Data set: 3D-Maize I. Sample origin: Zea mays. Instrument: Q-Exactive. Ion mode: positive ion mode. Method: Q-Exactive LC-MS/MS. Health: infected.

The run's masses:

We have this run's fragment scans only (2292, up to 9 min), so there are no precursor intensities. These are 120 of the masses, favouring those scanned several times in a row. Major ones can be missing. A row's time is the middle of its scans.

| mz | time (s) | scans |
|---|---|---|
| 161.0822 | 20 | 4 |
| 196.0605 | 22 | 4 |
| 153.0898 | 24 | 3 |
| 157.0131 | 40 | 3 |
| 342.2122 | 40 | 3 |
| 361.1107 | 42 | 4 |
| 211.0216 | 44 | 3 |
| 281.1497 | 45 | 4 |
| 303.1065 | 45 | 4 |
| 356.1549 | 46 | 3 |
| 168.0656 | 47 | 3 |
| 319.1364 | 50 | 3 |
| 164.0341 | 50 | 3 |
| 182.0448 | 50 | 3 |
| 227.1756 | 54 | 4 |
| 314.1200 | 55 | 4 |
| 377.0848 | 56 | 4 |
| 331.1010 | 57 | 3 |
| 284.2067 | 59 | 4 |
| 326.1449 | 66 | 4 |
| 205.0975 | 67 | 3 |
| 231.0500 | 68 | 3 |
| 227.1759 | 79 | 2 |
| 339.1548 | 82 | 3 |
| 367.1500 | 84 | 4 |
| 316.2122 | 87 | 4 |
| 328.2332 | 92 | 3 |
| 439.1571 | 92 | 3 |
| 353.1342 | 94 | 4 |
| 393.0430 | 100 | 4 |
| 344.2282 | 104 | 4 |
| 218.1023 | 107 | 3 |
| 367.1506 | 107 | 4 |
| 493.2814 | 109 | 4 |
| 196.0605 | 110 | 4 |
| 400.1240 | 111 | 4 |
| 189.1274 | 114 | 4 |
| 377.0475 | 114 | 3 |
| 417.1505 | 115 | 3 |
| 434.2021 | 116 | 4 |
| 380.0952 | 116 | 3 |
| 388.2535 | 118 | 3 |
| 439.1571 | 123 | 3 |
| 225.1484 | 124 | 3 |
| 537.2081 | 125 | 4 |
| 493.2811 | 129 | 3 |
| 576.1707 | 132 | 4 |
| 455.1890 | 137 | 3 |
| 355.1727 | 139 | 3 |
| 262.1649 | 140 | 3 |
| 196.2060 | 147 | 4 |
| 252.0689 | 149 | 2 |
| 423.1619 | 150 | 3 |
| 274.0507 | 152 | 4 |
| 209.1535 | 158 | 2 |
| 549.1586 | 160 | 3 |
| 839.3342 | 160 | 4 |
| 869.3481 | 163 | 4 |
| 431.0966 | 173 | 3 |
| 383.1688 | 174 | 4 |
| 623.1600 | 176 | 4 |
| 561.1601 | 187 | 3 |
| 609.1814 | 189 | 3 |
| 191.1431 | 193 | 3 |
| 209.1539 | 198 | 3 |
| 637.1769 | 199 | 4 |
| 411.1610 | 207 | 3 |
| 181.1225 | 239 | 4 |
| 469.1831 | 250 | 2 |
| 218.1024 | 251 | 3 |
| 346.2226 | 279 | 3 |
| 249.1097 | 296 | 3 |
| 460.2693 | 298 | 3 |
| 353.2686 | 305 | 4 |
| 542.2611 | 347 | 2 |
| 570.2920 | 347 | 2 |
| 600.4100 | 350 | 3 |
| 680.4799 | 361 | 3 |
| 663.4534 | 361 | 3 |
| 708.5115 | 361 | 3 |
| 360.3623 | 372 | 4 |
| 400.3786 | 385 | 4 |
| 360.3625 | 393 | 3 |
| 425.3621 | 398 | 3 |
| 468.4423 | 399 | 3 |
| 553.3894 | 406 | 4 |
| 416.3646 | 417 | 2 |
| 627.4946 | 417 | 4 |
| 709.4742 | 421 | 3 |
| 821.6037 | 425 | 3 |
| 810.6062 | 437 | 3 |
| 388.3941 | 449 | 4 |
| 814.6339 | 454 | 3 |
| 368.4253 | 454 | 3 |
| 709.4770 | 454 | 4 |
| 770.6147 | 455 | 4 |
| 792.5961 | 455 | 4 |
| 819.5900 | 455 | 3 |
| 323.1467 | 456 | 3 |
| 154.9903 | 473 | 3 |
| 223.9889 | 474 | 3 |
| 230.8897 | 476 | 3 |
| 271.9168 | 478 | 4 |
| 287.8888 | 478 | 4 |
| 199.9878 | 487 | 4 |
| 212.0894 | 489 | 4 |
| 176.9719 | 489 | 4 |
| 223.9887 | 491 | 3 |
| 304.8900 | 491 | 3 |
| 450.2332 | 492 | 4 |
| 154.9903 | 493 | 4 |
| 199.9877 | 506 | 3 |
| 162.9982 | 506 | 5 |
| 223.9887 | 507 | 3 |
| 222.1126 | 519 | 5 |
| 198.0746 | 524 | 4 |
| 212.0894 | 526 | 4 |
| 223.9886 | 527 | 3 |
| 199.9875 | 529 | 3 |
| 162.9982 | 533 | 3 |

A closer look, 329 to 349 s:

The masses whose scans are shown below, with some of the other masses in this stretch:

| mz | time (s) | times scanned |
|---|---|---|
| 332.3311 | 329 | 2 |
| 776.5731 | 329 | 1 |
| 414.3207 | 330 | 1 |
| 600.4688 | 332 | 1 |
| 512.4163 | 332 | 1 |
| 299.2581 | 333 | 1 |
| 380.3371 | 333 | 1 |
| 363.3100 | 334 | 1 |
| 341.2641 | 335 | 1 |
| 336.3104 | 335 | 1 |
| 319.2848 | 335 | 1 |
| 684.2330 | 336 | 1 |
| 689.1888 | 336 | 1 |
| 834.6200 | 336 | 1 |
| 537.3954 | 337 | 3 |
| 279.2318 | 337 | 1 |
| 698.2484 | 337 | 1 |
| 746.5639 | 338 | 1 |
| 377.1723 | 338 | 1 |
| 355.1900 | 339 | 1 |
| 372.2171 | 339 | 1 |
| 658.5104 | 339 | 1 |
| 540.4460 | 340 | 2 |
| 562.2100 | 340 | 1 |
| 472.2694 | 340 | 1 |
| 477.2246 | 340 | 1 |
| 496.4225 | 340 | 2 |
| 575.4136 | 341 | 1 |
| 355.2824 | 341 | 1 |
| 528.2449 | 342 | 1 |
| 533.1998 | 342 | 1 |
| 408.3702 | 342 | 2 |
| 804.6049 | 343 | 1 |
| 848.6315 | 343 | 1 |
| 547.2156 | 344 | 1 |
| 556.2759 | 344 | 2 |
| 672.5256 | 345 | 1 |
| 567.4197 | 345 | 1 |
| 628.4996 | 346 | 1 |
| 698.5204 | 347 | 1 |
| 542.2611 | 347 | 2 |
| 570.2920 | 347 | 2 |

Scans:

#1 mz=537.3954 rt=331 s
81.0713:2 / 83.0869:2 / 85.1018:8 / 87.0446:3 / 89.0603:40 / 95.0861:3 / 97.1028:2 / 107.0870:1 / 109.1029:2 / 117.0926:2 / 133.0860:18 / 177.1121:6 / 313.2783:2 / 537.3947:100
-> Best ion formula, uncertain: C35H53O4+. A better scan would help confirm this.
Peak formulas, by exact mass: 537.3947 C35H53O4+ precursor; 95.0861 C7H11+; 87.0446 C4H7O2+; 85.1018 C6H13+

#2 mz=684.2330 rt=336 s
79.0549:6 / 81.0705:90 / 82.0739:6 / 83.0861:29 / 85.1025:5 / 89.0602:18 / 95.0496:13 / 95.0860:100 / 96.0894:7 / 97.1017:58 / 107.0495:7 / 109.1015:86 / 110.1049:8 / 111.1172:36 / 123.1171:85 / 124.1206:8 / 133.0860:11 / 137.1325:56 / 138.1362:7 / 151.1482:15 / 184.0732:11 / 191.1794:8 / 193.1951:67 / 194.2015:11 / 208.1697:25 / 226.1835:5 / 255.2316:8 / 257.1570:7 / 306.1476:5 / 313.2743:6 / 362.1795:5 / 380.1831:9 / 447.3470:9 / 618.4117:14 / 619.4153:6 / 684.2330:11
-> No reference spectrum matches. Ranked ion formulas (unconfirmed): C27H42NO19+, score 0.55; C25H43NNaO19+, score 0.11. Under C27H42NO19+: peaks explained: 313.2743 C19H37O3+, 255.2316 C16H31O2+, 208.1697 C13H22NO+, 193.1951 C14H25+, 191.1794 C14H23+, 151.1482 C11H19+, 137.1325 C10H17+, 133.0860 C6H13O3+, 123.1171 C9H15+, 111.1172 C8H15+, 109.1015 C8H13+, 107.0495 C7H7O+, 97.1017 C7H13+, 95.0860 C7H11+, 95.0496 C6H7O+, 89.0602 C4H9O2+, 83.0861 C6H11+, 81.0705 C6H9+, 79.0549 C6H7+.

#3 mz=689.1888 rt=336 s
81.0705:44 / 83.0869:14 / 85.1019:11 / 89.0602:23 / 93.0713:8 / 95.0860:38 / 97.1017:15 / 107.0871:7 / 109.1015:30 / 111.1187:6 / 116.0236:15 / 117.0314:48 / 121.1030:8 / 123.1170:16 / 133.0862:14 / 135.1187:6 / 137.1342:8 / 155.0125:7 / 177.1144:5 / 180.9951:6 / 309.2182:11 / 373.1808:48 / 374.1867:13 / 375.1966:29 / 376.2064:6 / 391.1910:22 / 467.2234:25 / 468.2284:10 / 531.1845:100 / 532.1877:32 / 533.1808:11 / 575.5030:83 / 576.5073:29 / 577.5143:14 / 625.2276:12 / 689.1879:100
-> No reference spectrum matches. No formula scored well. Fragments with one fitting formula: 133.0862 C6H13O3+, 123.1170 C9H15+, 109.1015 C8H13+, 97.1017 C7H13+, 95.0860 C7H11+, 89.0602 C4H9O2+, 85.1019 C6H13+, 81.0705 C6H9+.

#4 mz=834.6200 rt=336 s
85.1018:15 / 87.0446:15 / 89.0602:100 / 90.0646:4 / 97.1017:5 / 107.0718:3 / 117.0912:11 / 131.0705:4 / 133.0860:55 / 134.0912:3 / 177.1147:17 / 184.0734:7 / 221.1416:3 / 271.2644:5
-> [M+NH4]+ of C41H84O15; a weak lead is CCCCCCCCCCCCCOCCOCCOCCOCCOCCOCCOCCOCCOCCOCCOCCOCCOCCOCCO or something close to it. Likely class: Organooxygen compounds.
Chance of each structure for C41H84O15 [M+NH4]+: 0.37 CCCCCCCCCCCCCOCCOCCOCCOCCOCCOCCOCCOCCOCCOCCOCCOCCOCCOCCO; 0.05 CC(C)CCCCCCCCCCOCCOCCOCCOCCOCCOCCOCCOCCOCCOCCOCCOCCOCCOCCO; 0.58 other
Peak formulas, by exact mass: 271.2644 C17H35O2+; 177.1147 C11H15NO+•; 133.0860 C6H13O3+; 131.0705 C6H11O3+; 117.0912 C6H13O2+; 97.1017 C7H13+; 89.0602 C4H9O2+; 87.0446 C4H7O2+; 85.1018 C6H13+

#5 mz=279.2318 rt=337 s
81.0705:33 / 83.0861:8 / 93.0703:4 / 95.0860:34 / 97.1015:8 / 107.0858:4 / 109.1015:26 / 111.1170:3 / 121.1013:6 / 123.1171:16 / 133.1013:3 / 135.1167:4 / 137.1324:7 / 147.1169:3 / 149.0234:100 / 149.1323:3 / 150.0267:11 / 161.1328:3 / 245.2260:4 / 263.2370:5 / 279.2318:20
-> The ion is C18H31O2+.

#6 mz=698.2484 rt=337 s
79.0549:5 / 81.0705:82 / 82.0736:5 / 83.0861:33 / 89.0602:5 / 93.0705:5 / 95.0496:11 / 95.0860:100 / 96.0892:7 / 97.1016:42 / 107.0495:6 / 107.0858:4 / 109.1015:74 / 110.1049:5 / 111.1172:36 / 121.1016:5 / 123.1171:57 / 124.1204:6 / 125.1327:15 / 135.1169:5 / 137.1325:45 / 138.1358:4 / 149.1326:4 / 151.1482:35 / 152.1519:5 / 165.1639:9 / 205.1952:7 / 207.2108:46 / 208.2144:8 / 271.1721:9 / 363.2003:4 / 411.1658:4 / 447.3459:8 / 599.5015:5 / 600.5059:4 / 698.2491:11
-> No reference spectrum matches. Ranked ion formulas (unconfirmed): C28H44NO19+, score 0.56; C26H45NNaO19+, score 0.11. Under C28H44NO19+: fragments: 411.1658 C20H27O9+, 207.2108 C15H27+, 205.1952 C15H25+, 165.1639 C12H21+, 151.1482 C11H19+, 137.1325 C10H17+, 135.1169 C10H15+, 125.1327 C9H17+, 123.1171 C9H15+, 121.1016 C9H13+, 111.1172 C8H15+, 109.1015 C8H13+, 107.0495 C7H7O+, 97.1016 C7H13+, 95.0860 C7H11+, 95.0496 C6H7O+, 93.0705 C7H9+, 89.0602 C4H9O2+, 83.0861 C6H11+, 81.0705 C6H9+, 79.0549 C6H7+.

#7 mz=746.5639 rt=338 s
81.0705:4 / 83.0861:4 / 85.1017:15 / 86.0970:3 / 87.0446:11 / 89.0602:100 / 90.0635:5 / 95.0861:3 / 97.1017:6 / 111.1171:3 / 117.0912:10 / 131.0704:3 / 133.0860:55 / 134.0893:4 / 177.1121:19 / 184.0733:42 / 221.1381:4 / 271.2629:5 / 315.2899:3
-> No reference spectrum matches. No formula scored well. Fragments with one fitting formula: 117.0912 C6H13O2+, 97.1017 C7H13+, 89.0602 C4H9O2+, 87.0446 C4H7O2+, 85.1017 C6H13+.

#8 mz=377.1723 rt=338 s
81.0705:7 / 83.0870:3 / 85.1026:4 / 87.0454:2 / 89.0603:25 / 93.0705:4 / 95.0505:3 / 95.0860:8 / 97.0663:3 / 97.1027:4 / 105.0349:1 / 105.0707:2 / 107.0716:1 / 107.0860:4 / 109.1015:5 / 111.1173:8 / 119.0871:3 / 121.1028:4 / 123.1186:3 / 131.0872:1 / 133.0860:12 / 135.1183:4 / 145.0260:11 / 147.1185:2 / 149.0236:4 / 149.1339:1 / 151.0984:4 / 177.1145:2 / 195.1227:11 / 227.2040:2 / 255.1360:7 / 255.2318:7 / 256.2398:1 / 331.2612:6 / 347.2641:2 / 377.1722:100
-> [M+Na]+ of C22H26O4; a weak lead is 2,2,4-Trimethylpentane-1,3-diyl dibenzoate, CC(C)C(OC(=O)c1ccccc1)C(C)(C)COC(=O)c1ccccc1 or something close to it. This ion alone may not settle the call.
Peak formulas, by exact mass: 377.1722 C22H26NaO4+ precursor; 255.1360 C15H20NaO2+; 149.0236 C8H5O3+; 145.0260 C7H6NaO2+; 111.1173 C8H15+; 109.1015 C8H13+; 107.0860 C8H11+; 105.0707 C8H9+; 95.0860 C7H11+; 93.0705 C7H9+; 81.0705 C6H9+

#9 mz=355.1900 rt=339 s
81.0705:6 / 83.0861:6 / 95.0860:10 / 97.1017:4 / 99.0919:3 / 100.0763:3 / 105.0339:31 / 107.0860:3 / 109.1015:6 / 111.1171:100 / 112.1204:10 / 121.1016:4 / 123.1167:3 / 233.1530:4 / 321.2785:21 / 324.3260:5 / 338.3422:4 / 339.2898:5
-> Appears at about the same time as scan 8, and together they fit one molecule, C22H26O4, as [M+Na]+ there and [M+H]+ here. [M+H]+ of C22H26O4; a weak lead is 2,2,4-Trimethylpentane-1,3-diyl dibenzoate, CC(C)C(OC(=O)c1ccccc1)C(C)(C)COC(=O)c1ccccc1 or something close to it. Likely class: Benzene and substituted derivatives.
Chance of each structure for C22H26O4 [M+H]+: 0.42 2,2,4-Trimethylpentane-1,3-diyl dibenzoate, CC(C)C(OC(=O)c1ccccc1)C(C)(C)COC(=O)c1ccccc1; 0.58 other
Peak formulas, by exact mass: 111.1171 C8H15+; 109.1015 C8H13+; 105.0339 C7H5O+; 95.0860 C7H11+; 83.0861 C6H11+; 81.0705 C6H9+

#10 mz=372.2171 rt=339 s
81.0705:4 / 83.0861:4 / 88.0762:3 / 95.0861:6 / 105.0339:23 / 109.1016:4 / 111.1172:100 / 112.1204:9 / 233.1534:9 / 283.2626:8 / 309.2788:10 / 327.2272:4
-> Comes out with scan 8, and together they fit one molecule, C22H26O4, as [M+Na]+ there and [M+NH4]+ here. [M+NH4]+ of C22H26O4; best candidate, uncertain: 2,2,4-Trimethylpentane-1,3-diyl dibenzoate, CC(C)C(OC(=O)c1ccccc1)C(C)(C)COC(=O)c1ccccc1. Likely class: Benzene and substituted derivatives.
Chance of each structure for C22H26O4 [M+NH4]+: 0.52 2,2,4-Trimethylpentane-1,3-diyl dibenzoate, CC(C)C(OC(=O)c1ccccc1)C(C)(C)COC(=O)c1ccccc1; 0.48 other
Peak formulas, by exact mass: 233.1534 C15H21O2+; 111.1172 C8H15+; 109.1016 C8H13+; 105.0339 C7H5O+; 95.0861 C7H11+; 81.0705 C6H9+

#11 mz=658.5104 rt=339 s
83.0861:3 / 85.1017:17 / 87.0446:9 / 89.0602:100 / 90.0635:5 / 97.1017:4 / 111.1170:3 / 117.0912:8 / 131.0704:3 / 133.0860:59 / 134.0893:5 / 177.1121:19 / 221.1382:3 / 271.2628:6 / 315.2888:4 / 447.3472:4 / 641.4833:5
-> [M+NH4]+ of C33H68O11; a weak lead is C13-Alcohol-10-ethoxylate, CCCCCCCCCCCCCOCCOCCOCCOCCOCCOCCOCCOCCOCCOCCO or something close to it. Likely class: Organooxygen compounds.
Chance of each structure for C33H68O11 [M+NH4]+: 0.41 C13-Alcohol-10-ethoxylate, CCCCCCCCCCCCCOCCOCCOCCOCCOCCOCCOCCOCCOCCOCCO; 0.05 CC(C)CCCCCCCCCCOCCOCCOCCOCCOCCOCCOCCOCCOCCOCCO; 0.54 other
Peak formulas, by exact mass: 641.4833 C33H69O11+ loss of NH3; 315.2888 C19H39O3+; 271.2628 C17H35O2+; 177.1121 C8H17O4+; 133.0860 C6H13O3+; 117.0912 C6H13O2+; 97.1017 C7H13+; 89.0602 C4H9O2+; 87.0446 C4H7O2+; 85.1017 C6H13+

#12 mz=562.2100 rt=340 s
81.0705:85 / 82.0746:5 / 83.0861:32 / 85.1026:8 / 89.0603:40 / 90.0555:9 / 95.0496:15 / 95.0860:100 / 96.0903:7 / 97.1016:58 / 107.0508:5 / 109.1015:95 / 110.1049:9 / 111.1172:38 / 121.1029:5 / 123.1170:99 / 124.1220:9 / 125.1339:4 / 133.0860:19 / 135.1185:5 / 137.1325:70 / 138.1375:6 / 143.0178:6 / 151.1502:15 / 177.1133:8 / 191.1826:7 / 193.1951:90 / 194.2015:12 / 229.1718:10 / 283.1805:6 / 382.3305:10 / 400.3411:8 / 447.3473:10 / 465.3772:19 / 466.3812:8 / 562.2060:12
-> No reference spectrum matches. No formula scored well. Fragments with one fitting formula: 137.1325 C10H17+, 123.1170 C9H15+, 111.1172 C8H15+, 109.1015 C8H13+, 97.1016 C7H13+, 95.0860 C7H11+, 95.0496 C6H7O+, 90.0555 C3H8NO2+, 89.0603 C4H9O2+, 83.0861 C6H11+, 81.0705 C6H9+.

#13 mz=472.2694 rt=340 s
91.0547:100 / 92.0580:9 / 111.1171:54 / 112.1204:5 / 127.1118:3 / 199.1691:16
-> [M+NH4]+ of C27H34O6; a weak lead is CC(C)C(=O)OCC(C)(C)C(OC(=O)c1ccccc1C(=O)OCc1ccccc1)C(C)C or something close to it. Likely class: Benzene and substituted derivatives.
Peak formulas, by exact mass: 199.1691 C12H23O2+; 111.1171 C8H15+; 91.0547 C7H7+

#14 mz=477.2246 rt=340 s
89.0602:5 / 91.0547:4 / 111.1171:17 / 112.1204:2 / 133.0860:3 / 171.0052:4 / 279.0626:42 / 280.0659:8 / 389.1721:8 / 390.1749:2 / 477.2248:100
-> Elutes with scan 13, and the two masses fit one molecule, C27H34O6, as [M+NH4]+ there and [M+Na]+ here. [M+Na]+ of C27H34O6; a weak lead is CC(C)C(=O)OCC(C)(C)C(OC(=O)c1ccccc1C(=O)OCc1ccccc1)C(C)C or something close to it.
Peak formulas, by exact mass: 477.2248 C27H34NaO6+ precursor; 389.1721 C23H26NaO4+ loss of C4H8O2; 279.0626 C15H12NaO4+; 111.1171 C8H15+; 91.0547 C7H7+

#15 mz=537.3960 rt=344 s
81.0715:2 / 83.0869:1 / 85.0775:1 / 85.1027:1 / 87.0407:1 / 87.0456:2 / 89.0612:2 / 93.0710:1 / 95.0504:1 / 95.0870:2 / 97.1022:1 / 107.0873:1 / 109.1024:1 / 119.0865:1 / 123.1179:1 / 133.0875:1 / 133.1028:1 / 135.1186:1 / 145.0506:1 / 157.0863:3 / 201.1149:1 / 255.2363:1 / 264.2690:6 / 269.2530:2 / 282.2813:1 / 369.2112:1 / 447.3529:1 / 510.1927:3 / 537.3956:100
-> Best ion formula, uncertain: C35H53O4+. A better scan would help confirm this.

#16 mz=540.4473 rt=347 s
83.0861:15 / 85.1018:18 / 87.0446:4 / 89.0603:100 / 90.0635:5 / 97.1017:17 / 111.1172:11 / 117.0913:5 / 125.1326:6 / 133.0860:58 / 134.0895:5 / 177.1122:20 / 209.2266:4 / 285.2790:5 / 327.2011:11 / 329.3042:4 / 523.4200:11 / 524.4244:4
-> [M+NH4]+ of C28H58O8; a weak lead is CCCCCCCCCCCCCCOCCOCCOCCOCCOCCOCCOCCO or something close to it. Likely class: Organooxygen compounds.
Peak formulas, by exact mass: 523.4200 C28H59O8+ loss of NH3; 327.2011 C14H31O8+; 285.2790 C18H37O2+; 209.2266 C15H29+; 125.1326 C9H17+; 117.0913 C6H13O2+; 111.1172 C8H15+; 97.1017 C7H13+; 85.1018 C6H13+; 83.0861 C6H11+

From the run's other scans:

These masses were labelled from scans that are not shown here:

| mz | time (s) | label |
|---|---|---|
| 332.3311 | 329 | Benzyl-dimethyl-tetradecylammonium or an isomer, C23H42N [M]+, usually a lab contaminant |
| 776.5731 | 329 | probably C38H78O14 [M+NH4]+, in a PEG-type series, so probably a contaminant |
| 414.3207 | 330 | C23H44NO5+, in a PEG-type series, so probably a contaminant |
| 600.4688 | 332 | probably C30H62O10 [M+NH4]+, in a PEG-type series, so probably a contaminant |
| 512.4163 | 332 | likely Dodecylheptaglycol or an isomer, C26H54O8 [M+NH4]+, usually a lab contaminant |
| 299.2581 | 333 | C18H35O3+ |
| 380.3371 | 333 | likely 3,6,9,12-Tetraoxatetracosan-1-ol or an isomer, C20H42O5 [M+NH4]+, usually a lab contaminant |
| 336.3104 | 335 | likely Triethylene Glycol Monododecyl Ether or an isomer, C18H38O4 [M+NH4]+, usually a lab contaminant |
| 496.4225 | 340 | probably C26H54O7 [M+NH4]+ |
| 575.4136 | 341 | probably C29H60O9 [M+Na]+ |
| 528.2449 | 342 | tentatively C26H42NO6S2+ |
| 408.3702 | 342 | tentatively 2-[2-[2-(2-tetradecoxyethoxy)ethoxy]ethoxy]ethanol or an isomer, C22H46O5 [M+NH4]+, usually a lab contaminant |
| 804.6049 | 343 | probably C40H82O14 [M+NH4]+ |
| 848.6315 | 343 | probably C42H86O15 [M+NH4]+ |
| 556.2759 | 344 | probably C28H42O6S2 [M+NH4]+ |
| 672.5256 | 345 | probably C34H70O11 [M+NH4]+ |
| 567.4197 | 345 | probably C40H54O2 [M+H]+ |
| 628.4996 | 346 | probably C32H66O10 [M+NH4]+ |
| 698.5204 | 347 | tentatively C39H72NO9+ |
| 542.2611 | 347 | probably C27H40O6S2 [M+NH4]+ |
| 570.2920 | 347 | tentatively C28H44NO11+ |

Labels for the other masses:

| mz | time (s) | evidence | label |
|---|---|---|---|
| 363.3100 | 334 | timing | probably [M+H]+ of the molecule that gives 380.3371 (likely 3,6,9,12-Tetraoxatetracosan-1-ol or an isomer), usually a lab contaminant |
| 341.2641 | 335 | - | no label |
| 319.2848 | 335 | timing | probably [M+H]+ of the molecule that gives 336.3104 (likely Triethylene Glycol Monododecyl Ether or an isomer), usually a lab contaminant |
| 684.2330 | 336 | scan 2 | no label |
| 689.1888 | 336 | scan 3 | no label |
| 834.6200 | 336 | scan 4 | tentatively CCCCCCCCCCCCCOCCOCCOCCOCCOCCOCCOCCOCCOCCOCCOCCOCCOCCOCCO or an isomer, C41H84O15 [M+NH4]+, usually a lab contaminant |
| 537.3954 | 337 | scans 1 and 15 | tentatively C35H53O4+ |
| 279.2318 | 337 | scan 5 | probably C18H31O2+ |
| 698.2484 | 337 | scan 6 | no label |
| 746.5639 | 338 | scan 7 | no label |
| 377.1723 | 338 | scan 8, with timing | probably [M+Na]+ of the molecule that gives 355.1900 (tentatively 2,2,4-Trimethylpentane-1,3-diyl dibenzoate or an isomer), usually a lab contaminant |
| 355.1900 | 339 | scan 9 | tentatively 2,2,4-Trimethylpentane-1,3-diyl dibenzoate or an isomer, C22H26O4 [M+H]+, usually a lab contaminant |
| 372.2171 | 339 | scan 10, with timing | probably [M+NH4]+ of the molecule that gives 355.1900 (tentatively 2,2,4-Trimethylpentane-1,3-diyl dibenzoate or an isomer), usually a lab contaminant |
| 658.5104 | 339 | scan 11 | tentatively C13-Alcohol-10-ethoxylate or an isomer, C33H68O11 [M+NH4]+, usually a lab contaminant |
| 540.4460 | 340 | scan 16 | tentatively CCCCCCCCCCCCCCOCCOCCOCCOCCOCCOCCOCCO or an isomer, C28H58O8 [M+NH4]+, usually a lab contaminant |
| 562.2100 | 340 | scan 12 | no label |
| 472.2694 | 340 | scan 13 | tentatively CC(C)C(=O)OCC(C)(C)C(OC(=O)c1ccccc1C(=O)OCc1ccccc1)C(C)C or an isomer, C27H34O6 [M+NH4]+, usually a lab contaminant |
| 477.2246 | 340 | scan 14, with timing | probably [M+Na]+ of the molecule that gives 472.2694 (C27H34O6), usually a lab contaminant |
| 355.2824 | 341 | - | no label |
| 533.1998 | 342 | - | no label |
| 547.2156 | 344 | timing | probably [M+Na]+ of the molecule that gives 542.2611 (C27H40O6S2) |

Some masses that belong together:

- At 333 s, 2 masses probably come from one molecule, likely 3,6,9,12-Tetraoxatetracosan-1-ol or an isomer (C20H42O5), usually a lab contaminant: 380.3371 [M+NH4]+ and 363.3100 [M+H]+.
- At 335 s, 2 masses probably come from one molecule, likely Triethylene Glycol Monododecyl Ether or an isomer (C18H38O4), usually a lab contaminant: 336.3104 [M+NH4]+ and 319.2848 [M+H]+.
- At 339 s, 3 masses probably come from one molecule, tentatively 2,2,4-Trimethylpentane-1,3-diyl dibenzoate or an isomer (C22H26O4), usually a lab contaminant: 355.1900 [M+H]+, 377.1723 [M+Na]+ and 372.2171 [M+NH4]+.
- At 340 s, 2 masses probably come from one molecule, tentatively CC(C)C(=O)OCC(C)(C)C(OC(=O)c1ccccc1C(=O)OCc1ccccc1)C(C)C or an isomer (C27H34O6), usually a lab contaminant: 472.2694 [M+NH4]+ and 477.2246 [M+Na]+.
- At 347 s, 2 masses probably come from one molecule, C27H40O6S2: 542.2611 [M+NH4]+ and 547.2156 [M+Na]+.